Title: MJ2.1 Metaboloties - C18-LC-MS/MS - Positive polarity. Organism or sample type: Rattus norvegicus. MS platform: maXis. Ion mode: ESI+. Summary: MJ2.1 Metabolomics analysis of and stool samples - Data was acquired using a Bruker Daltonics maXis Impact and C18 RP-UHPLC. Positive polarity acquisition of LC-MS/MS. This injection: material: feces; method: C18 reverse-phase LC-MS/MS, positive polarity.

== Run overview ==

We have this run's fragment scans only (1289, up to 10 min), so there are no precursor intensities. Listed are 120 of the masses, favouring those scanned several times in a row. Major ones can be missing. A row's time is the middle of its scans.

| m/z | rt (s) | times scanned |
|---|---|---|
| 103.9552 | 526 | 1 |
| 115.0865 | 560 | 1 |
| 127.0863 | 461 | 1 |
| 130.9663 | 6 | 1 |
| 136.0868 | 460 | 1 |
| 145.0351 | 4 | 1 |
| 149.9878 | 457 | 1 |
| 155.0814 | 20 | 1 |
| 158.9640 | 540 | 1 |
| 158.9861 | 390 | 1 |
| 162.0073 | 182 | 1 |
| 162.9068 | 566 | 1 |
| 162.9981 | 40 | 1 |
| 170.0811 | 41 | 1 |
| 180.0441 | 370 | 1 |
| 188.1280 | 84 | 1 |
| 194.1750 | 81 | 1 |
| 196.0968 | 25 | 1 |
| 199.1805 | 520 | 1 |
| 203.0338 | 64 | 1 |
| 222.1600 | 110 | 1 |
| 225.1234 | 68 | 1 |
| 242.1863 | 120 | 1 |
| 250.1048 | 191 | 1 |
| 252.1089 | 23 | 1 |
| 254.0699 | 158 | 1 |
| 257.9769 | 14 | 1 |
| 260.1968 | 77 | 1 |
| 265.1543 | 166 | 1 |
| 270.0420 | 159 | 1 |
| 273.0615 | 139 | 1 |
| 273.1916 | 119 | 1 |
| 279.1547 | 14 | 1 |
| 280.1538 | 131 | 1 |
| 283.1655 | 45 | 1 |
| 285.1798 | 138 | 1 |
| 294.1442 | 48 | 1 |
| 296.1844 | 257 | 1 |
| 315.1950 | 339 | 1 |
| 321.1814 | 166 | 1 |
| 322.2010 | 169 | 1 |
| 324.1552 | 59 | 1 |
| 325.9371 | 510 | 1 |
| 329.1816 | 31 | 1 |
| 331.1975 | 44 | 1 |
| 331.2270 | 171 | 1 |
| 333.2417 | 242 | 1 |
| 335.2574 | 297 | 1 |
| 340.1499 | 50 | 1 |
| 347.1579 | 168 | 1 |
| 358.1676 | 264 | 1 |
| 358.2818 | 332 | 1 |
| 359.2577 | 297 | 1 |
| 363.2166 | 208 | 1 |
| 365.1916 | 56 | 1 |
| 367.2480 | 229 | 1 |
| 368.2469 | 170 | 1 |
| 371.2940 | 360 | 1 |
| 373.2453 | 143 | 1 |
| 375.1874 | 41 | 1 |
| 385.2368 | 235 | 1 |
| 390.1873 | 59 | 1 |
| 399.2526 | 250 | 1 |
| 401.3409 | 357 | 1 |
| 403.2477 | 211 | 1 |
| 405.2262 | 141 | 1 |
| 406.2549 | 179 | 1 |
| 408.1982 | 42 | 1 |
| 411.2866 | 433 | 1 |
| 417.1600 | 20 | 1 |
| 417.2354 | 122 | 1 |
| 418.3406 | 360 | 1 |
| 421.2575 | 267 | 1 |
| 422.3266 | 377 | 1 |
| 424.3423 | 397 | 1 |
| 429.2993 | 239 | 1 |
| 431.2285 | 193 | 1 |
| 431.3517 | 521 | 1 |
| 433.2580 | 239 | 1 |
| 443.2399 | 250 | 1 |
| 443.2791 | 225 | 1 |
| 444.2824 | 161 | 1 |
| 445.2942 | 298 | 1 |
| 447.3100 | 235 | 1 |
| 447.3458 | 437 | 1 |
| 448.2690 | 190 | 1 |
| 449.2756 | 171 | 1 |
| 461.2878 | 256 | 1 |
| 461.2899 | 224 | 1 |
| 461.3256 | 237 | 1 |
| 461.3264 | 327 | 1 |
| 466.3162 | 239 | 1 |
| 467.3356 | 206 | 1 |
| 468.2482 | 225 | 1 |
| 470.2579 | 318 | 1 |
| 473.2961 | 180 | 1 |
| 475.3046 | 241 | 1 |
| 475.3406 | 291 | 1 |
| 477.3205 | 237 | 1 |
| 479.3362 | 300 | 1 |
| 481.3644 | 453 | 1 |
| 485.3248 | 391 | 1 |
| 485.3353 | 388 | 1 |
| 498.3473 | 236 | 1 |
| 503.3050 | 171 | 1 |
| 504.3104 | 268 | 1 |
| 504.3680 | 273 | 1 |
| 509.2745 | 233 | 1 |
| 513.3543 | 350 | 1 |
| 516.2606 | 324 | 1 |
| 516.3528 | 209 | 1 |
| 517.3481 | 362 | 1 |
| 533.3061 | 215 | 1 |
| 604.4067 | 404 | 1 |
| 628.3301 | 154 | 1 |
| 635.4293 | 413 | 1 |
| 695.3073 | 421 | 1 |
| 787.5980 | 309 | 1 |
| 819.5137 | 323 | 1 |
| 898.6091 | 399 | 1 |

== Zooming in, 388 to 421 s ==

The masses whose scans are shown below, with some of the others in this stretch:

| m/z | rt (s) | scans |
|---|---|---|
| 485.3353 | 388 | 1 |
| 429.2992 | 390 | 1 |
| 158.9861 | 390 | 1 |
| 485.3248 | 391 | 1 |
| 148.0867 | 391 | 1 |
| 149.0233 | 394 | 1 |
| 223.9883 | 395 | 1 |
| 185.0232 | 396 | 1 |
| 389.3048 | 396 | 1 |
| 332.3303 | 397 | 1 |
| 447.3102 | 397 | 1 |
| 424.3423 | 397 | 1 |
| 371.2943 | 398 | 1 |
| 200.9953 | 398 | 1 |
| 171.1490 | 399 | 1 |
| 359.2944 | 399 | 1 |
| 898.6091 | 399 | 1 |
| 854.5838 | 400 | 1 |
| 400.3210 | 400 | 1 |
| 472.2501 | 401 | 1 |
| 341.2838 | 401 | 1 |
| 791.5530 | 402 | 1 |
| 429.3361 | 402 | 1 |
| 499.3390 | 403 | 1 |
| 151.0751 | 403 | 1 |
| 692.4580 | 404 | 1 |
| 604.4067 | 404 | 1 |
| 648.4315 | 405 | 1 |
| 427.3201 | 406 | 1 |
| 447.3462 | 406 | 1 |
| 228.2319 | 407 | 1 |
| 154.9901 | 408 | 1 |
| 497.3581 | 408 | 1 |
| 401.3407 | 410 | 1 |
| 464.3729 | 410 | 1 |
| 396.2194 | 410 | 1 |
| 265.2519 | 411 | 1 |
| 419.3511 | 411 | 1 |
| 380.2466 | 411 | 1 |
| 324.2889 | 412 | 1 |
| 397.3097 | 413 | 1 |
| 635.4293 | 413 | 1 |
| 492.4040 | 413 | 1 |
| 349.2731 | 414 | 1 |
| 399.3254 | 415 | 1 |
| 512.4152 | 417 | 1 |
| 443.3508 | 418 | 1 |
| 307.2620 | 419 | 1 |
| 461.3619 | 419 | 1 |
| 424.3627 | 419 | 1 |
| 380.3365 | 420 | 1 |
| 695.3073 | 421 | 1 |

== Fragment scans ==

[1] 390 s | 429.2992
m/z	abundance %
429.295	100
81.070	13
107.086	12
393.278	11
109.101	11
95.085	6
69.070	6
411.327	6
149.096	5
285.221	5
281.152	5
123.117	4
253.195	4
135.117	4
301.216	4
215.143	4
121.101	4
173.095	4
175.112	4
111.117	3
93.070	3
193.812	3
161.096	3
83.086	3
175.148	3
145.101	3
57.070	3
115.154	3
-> Precursor loses 2 H2O to 393.278. Tentative formulas, best first: C27H41O4+, score 0.86; C25H42NaO4+, score 0.10. Under C27H41O4+: fragments: 393.278 C27H37O2+, 301.216 C20H29O2+, 285.221 C20H29O+, 253.195 C19H25+, 215.143 C15H19O+, 175.148 C13H19+, 175.112 C12H15O+, 173.095 C12H13O+, 161.096 C11H13O+, 149.096 C10H13O+, 145.101 C11H13+, 135.117 C10H15+, 123.117 C9H15+, 121.101 C9H13+, 111.117 C8H15+, 109.101 C8H13+, 107.086 C8H11+, 95.085 C7H11+, 93.070 C7H9+, 83.086 C6H11+, 81.070 C6H9+, 69.070 C5H9+, 57.070 C4H9+.

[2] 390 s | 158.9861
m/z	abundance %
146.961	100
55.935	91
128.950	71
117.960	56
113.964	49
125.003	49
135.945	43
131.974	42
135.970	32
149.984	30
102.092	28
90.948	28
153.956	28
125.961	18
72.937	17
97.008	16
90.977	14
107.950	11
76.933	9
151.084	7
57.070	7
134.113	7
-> Reads as inorganic or metal-containing ion.

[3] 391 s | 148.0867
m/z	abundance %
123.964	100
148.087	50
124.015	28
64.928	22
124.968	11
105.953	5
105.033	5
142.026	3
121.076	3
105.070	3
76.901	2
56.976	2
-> Tentative composition C8H10N3+. Another ion of the same compound would help confirm this. Much of the strong signal is not assigned to this ion.

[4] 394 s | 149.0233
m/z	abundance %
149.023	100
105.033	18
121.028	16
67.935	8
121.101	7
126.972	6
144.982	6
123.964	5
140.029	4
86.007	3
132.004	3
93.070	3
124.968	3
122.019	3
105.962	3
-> Ion formula C8H5O3+; adduct and structure open. This scan alone may not settle the call.

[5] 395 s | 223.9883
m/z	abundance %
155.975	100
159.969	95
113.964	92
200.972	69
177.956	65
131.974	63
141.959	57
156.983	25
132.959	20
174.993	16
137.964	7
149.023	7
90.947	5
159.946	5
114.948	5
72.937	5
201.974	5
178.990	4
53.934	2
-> Reads as inorganic or metal-containing ion.

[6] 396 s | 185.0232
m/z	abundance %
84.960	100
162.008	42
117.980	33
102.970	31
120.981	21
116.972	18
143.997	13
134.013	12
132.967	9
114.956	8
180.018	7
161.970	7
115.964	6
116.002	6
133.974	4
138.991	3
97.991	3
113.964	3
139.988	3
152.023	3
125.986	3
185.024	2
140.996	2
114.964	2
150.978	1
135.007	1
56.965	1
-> Reads as inorganic or metal-containing ion.

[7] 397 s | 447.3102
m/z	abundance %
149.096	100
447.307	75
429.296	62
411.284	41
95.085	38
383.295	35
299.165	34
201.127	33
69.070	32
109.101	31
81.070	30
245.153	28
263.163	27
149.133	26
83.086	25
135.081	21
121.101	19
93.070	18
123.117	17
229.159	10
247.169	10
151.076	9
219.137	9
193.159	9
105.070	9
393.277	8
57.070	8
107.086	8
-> Precursor loses CH2O2 + H2O to 383.295. Low-mass fragments fit 149.133 C11H17+, 149.096 C10H13O+, 135.081 C9H11O+, 123.117 C9H15+, 121.101 C9H13+, 109.101 C8H13+, 107.086 C8H11+, 105.070 C8H9+, 95.085 C7H11+, 93.070 C7H9+, 83.086 C6H11+, 81.070 C6H9+, 69.070 C5H9+, 57.070 C4H9+.

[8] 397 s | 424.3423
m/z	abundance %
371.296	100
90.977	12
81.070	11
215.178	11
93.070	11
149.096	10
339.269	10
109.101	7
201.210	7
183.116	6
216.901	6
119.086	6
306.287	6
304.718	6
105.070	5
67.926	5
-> Ion C25H46NO4+, likely [M+NH4]+ of C25H42O4; structure open.
Peaks: 371.296 C25H39O2+ (loss of 2 H2O + NH3) | 339.269 C24H35O+ | 215.178 C16H23+ | 183.116 C14H15+ | 149.096 C10H13O+ | 119.086 C9H11+ | 109.101 C8H13+ | 105.070 C8H9+ | 93.070 C7H9+ | 81.070 C6H9+
Structure candidates for C25H42O4 [M+NH4]+, most likely first: Methyl Deoxycholate, COC(=O)CCC(C)C1CCC2C3CCC4CC(O)CCC4(C)C3CC(O)C12C: 0.44 | CC1CCC2(C)C(C1)CC(O)C1C2CC(O)C2(C)C(C(C)CCC(=O)O)CCC12: 0.05 | other: 0.51

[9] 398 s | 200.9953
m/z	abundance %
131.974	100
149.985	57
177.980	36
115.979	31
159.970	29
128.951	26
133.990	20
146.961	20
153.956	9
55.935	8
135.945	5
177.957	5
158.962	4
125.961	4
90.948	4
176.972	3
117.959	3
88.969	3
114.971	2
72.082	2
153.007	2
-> Reads as inorganic or metal-containing ion.

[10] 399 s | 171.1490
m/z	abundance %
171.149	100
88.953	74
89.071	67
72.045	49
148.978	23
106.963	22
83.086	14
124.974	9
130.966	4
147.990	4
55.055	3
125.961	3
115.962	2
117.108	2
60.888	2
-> Ion C9H19N2O+, likely [M+H]+ of C9H18N2O; structure open.
Peaks: 171.149 C9H19N2O+ precursor | 89.071 C3H9N2O+ (loss of C6H10) | 83.086 C6H11+ (loss of C3H8N2O) | 72.045 C3H6NO+ (loss of C6H13N)
Structure candidates for C9H18N2O [M+H]+, most likely first: 3-Cyclohexyl-1,1-dimethylurea, CN(C)C(=O)NC1CCCCC1: 0.31 | 1-Cyclohexyl-3-ethylurea, CCNC(=O)NC1CCCCC1: 0.04 | other: 0.65

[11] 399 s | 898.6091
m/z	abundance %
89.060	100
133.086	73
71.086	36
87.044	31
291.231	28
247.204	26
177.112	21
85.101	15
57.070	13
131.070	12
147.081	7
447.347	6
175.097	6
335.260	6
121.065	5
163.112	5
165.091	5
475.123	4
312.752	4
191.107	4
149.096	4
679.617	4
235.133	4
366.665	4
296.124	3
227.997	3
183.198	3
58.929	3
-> [M+NH4]+ of C45H84O16; a weak lead is CCCCCCCCCc1ccc(OCCOCCOCCOCCOCCOCCOCCOCCOCCOCCOCCOCCOCCOCCOCCO)cc1 or something close to it.
Peaks: 447.347 C28H47O4+ | 291.231 C19H31O2+ | 247.204 C17H27O+ | 177.112 C8H17O4+ | 175.097 C8H15O4+ | 165.091 C10H13O2+ | 163.112 C11H15O+ | 147.081 C10H11O+ | 133.086 C6H13O3+ | 131.070 C6H11O3+ | 121.065 C8H9O+ | 89.060 C4H9O2+ | 87.044 C4H7O2+ | 85.101 C6H13+ | 71.086 C5H11+ | 57.070 C4H9+
Structure candidates for C45H84O16 [M+NH4]+, most likely first: CCCCCCCCCc1ccc(OCCOCCOCCOCCOCCOCCOCCOCCOCCOCCOCCOCCOCCOCCOCCO)cc1: 0.39 | CCC(C)CCC(CC)c1ccc(OCCOCCOCCOCCOCCOCCOCCOCCOCCOCCOCCOCCOCCOCCOCCO)cc1: 0.04 | other: 0.57

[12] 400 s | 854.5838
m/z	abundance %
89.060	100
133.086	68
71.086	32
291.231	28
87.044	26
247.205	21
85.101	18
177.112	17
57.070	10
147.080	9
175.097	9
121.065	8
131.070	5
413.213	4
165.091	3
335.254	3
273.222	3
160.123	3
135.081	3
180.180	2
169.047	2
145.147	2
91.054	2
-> [M+NH4]+ of C43H80O15; a weak lead is CCCCCCCCCc1ccc(OCCOCCOCCOCCOCCOCCOCCOCCOCCOCCOCCOCCOCCOCCO)cc1 or something close to it. Likely class: Phenol ethers.
Peaks: 291.231 C19H31O2+ | 247.205 C17H27O+ | 177.112 C8H17O4+ | 175.097 C8H15O4+ | 147.080 C10H11O+ | 133.086 C6H13O3+ | 131.070 C6H11O3+ | 121.065 C8H9O+ | 89.060 C4H9O2+ | 87.044 C4H7O2+ | 85.101 C6H13+ | 71.086 C5H11+ | 57.070 C4H9+
Structure candidates for C43H80O15 [M+NH4]+, most likely first: CCCCCCCCCc1ccc(OCCOCCOCCOCCOCCOCCOCCOCCOCCOCCOCCOCCOCCOCCO)cc1: 0.33 | CCC(C)CCC(CC)c1ccc(OCCOCCOCCOCCOCCOCCOCCOCCOCCOCCOCCOCCOCCOCCO)cc1: 0.06 | CCCCCCC(C)(C)c1ccc(OCCOCCOCCOCCOCCOCCOCCOCCOCCOCCOCCOCCOCCOCCO)cc1: 0.04 | other: 0.57

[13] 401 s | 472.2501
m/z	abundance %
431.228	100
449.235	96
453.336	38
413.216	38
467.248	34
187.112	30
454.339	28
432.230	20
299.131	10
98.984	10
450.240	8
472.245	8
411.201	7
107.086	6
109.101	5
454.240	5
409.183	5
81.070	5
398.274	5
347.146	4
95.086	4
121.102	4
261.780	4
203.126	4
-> Low-mass fragments fit 109.101 C8H13+, 107.086 C8H11+.

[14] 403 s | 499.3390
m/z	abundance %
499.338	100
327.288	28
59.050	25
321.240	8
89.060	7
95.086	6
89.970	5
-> Low-mass fragments fit 95.086 C7H11+, 89.060 C4H9O2+, 59.050 C3H7O+. Tentative formulas, best first: C29H48NaO5+, score 0.15.

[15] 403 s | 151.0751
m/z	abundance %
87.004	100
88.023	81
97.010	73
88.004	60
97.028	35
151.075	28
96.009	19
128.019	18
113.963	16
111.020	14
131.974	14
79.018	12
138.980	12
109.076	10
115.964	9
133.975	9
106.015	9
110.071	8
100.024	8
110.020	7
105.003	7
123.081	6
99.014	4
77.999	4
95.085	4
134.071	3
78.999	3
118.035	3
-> Tentative composition C9H11O2+. Possibly formed in the source. Much of the strong signal is not assigned to this ion.

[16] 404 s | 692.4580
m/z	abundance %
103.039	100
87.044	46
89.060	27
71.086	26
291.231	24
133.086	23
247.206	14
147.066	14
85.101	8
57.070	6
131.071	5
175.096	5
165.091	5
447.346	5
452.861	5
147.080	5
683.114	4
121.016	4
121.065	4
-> [M+NH4]+ of C35H62O12; a weak lead is CCCCCCCCCc1ccc(OCCOCCOCCOCCOCCOCCOCCOCCOCCOCC(=O)O)cc1 or something close to it.
Peaks: 291.231 C19H31O2+ | 247.206 C17H27O+ | 175.096 C8H15O4+ | 165.091 C10H13O2+ | 147.080 C10H11O+ | 147.066 C6H11O4+ | 133.086 C6H13O3+ | 131.071 C6H11O3+ | 103.039 C4H7O3+ | 89.060 C4H9O2+ | 87.044 C4H7O2+ | 85.101 C6H13+ | 71.086 C5H11+ | 57.070 C4H9+
Structure candidates for C35H62O12 [M+NH4]+, most likely first: CCCCCCCCCc1ccc(OCCOCCOCCOCCOCCOCCOCCOCCOCCOCC(=O)O)cc1: 0.42 | CCC(C)CCC(CC)c1ccc(OCCOCCOCCOCCOCCOCCOCCOCCOCCOCC(=O)O)cc1: 0.06 | other: 0.52

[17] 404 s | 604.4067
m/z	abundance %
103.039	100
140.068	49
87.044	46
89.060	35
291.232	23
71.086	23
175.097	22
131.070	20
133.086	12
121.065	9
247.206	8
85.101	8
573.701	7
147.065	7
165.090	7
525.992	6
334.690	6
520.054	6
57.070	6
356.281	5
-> Tentatively CCCCCCCCCc1ccc(OCCOCCOCCOCCOCCOCCOCCOCC(=O)O)cc1 (C31H54O10, [M+NH4]+). Likely class: Phenol ethers.
Peaks: 291.232 C19H31O2+ | 247.206 C17H27O+ | 175.097 C8H15O4+ | 165.090 C10H13O2+ | 147.065 C6H11O4+ | 133.086 C6H13O3+ | 131.070 C6H11O3+ | 121.065 C8H9O+ | 103.039 C4H7O3+ | 89.060 C4H9O2+ | 87.044 C4H7O2+ | 85.101 C6H13+ | 71.086 C5H11+ | 57.070 C4H9+
Structure candidates for C31H54O10 [M+NH4]+, most likely first: CCCCCCCCCc1ccc(OCCOCCOCCOCCOCCOCCOCCOCC(=O)O)cc1: 0.50 | CCC(C)CCC(CC)c1ccc(OCCOCCOCCOCCOCCOCCOCCOCC(=O)O)cc1: 0.07 | other: 0.43

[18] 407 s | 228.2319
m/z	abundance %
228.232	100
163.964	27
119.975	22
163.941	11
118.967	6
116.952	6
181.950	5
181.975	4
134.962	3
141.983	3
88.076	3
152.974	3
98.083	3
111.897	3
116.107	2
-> Reads as inorganic or metal-containing ion.

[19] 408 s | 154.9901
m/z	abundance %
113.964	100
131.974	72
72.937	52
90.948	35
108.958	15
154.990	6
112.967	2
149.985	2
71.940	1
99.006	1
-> Reads as inorganic or metal-containing ion.

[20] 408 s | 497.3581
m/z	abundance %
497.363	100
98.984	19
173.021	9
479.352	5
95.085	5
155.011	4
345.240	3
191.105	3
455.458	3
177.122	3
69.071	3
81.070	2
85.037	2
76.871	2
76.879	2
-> Low-mass fragments fit 95.085 C7H11+, 81.070 C6H9+, 69.071 C5H9+.

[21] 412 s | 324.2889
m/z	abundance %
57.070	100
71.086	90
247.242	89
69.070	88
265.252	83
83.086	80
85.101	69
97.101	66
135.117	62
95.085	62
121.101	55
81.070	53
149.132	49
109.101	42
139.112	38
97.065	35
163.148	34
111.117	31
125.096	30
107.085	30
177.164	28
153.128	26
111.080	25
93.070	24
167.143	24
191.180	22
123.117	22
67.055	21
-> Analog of FA 18:1 amide; mass difference +42.0106, +C2H2O. 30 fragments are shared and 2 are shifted. So [M+H]+ of C20H37NO2. Most simply an acetyl group added, position undetermined. The formula is firmer than the structure.
Peaks: 265.252 C18H33O+ (loss of C2H5NO) | 247.242 C18H31+ (loss of C2H7NO2) | 191.180 C14H23+ | 177.164 C13H21+ | 167.143 C11H19O+ | 163.148 C12H19+ | 153.128 C10H17O+ | 149.132 C11H17+ | 139.112 C9H15O+ | 135.117 C10H15+ | 125.096 C8H13O+ | 123.117 C9H15+ | 121.101 C9H13+ | 111.117 C8H15+ | 111.080 C7H11O+ | 109.101 C8H13+ | 107.085 C8H11+ | 97.101 C7H13+ | 97.065 C6H9O+ | 95.085 C7H11+ | 93.070 C7H9+ | 85.101 C6H13+ | 83.086 C6H11+ | 81.070 C6H9+ | 71.086 C5H11+ | 69.070 C5H9+ | 67.055 C5H7+ | 57.070 C4H9+

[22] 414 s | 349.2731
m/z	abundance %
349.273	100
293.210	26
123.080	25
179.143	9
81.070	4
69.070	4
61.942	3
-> Ion formula C22H37O3+; adduct and structure open.
Peaks: 349.273 C22H37O3+ precursor | 293.210 C18H29O3+ (loss of C4H8) | 179.143 C12H19O+ | 123.080 C8H11O+ | 81.070 C6H9+ | 69.070 C5H9+

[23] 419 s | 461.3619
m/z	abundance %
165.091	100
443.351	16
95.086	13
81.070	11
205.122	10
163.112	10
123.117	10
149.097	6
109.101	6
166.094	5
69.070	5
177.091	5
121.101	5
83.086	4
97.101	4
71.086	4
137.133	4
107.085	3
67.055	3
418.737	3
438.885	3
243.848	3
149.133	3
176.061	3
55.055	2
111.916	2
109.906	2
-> Ion formula C29H49O4+; adduct and structure open. Likely class: Prenol lipids.
Peaks: 443.351 C29H47O3+ (loss of H2O) | 205.122 C13H17O2+ | 177.091 C11H13O2+ | 165.091 C10H13O2+ | 163.112 C11H15O+ | 149.097 C10H13O+ | 123.117 C9H15+ | 121.101 C9H13+ | 109.101 C8H13+ | 95.086 C7H11+ | 83.086 C6H11+ | 81.070 C6H9+ | 69.070 C5H9+

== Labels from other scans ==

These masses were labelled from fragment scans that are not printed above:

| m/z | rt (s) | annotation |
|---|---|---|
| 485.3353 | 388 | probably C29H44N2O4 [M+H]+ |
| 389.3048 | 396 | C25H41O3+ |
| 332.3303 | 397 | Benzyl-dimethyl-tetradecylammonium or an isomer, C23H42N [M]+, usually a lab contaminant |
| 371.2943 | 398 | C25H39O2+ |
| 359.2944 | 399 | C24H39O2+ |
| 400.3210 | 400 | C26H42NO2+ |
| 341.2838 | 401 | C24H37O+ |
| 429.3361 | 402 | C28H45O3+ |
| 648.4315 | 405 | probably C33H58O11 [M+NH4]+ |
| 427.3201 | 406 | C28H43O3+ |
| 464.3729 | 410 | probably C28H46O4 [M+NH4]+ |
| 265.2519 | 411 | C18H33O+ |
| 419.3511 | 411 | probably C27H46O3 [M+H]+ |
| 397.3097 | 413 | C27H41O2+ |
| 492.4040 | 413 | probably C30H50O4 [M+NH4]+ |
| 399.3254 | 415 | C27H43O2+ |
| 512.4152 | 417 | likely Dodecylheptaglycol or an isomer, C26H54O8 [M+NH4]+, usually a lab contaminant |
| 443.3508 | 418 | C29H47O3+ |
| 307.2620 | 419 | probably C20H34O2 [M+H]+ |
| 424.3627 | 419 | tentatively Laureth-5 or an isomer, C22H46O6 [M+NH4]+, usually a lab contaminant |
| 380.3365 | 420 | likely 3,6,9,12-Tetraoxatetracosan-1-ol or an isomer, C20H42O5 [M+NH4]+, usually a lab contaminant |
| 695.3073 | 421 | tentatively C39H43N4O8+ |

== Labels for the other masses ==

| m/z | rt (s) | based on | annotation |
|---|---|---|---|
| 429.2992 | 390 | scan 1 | unknown |
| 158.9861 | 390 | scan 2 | probably an inorganic or metal-containing ion |
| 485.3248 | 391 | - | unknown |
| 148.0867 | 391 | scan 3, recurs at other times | tentatively C8H10N3+ (the spectrum may be mixed) (perhaps background, or a peak's tail) |
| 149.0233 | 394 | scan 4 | probably C8H5O3+ |
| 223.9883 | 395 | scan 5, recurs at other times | probably an inorganic or metal-containing ion (perhaps background, or a peak's tail) |
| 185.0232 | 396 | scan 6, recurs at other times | probably an inorganic or metal-containing ion (perhaps background, or a peak's tail) |
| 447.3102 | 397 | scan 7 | unknown |
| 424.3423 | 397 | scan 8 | probably C25H42O4 [M+NH4]+ |
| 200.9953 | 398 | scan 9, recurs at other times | probably an inorganic or metal-containing ion (perhaps background, or a peak's tail) |
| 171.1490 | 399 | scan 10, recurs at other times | probably C9H18N2O [M+H]+ (perhaps background, or a peak's tail) |
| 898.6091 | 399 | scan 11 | tentatively CCCCCCCCCc1ccc(OCCOCCOCCOCCOCCOCCOCCOCCOCCOCCOCCOCCOCCOCCOCCO)cc1 or an isomer, C45H84O16 [M+NH4]+, usually a lab contaminant |
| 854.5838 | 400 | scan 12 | tentatively CCCCCCCCCc1ccc(OCCOCCOCCOCCOCCOCCOCCOCCOCCOCCOCCOCCOCCOCCO)cc1 or an isomer, C43H80O15 [M+NH4]+, usually a lab contaminant |
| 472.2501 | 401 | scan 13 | unknown |
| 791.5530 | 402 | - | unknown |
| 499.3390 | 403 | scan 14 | unknown |
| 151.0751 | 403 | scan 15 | tentatively C9H11O2+ (the spectrum may be mixed) |
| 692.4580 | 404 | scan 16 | tentatively CCCCCCCCCc1ccc(OCCOCCOCCOCCOCCOCCOCCOCCOCCOCC(=O)O)cc1 or an isomer, C35H62O12 [M+NH4]+, usually a lab contaminant |
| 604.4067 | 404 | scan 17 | tentatively CCCCCCCCCc1ccc(OCCOCCOCCOCCOCCOCCOCCOCC(=O)O)cc1, C31H54O10 [M+NH4]+, usually a lab contaminant |
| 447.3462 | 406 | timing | probably [M+H]+ of the molecule that gives 464.3729 (C28H46O4) |
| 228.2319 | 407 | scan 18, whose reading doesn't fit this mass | unknown |
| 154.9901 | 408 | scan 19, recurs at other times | probably an inorganic or metal-containing ion (perhaps background, or a peak's tail) |
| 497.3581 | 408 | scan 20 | unknown |
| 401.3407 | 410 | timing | probably [M+H-H2O]+ of the molecule that gives 419.3511 (C27H46O3) |
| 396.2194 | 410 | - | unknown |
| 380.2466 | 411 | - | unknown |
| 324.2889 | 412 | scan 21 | probably C20H37NO2 [M+H]+ |
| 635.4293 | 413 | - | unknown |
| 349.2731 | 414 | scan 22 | C22H37O3+ |
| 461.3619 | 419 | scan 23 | C29H49O4+ |

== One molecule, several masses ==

- At 410 s, 2 masses probably come from one molecule, C28H46O4: 464.3729 [M+NH4]+ and 447.3462 [M+H]+.
- At 411 s, 2 masses probably come from one molecule, C27H46O3: 419.3511 [M+H]+ and 401.3407 [M+H-H2O]+.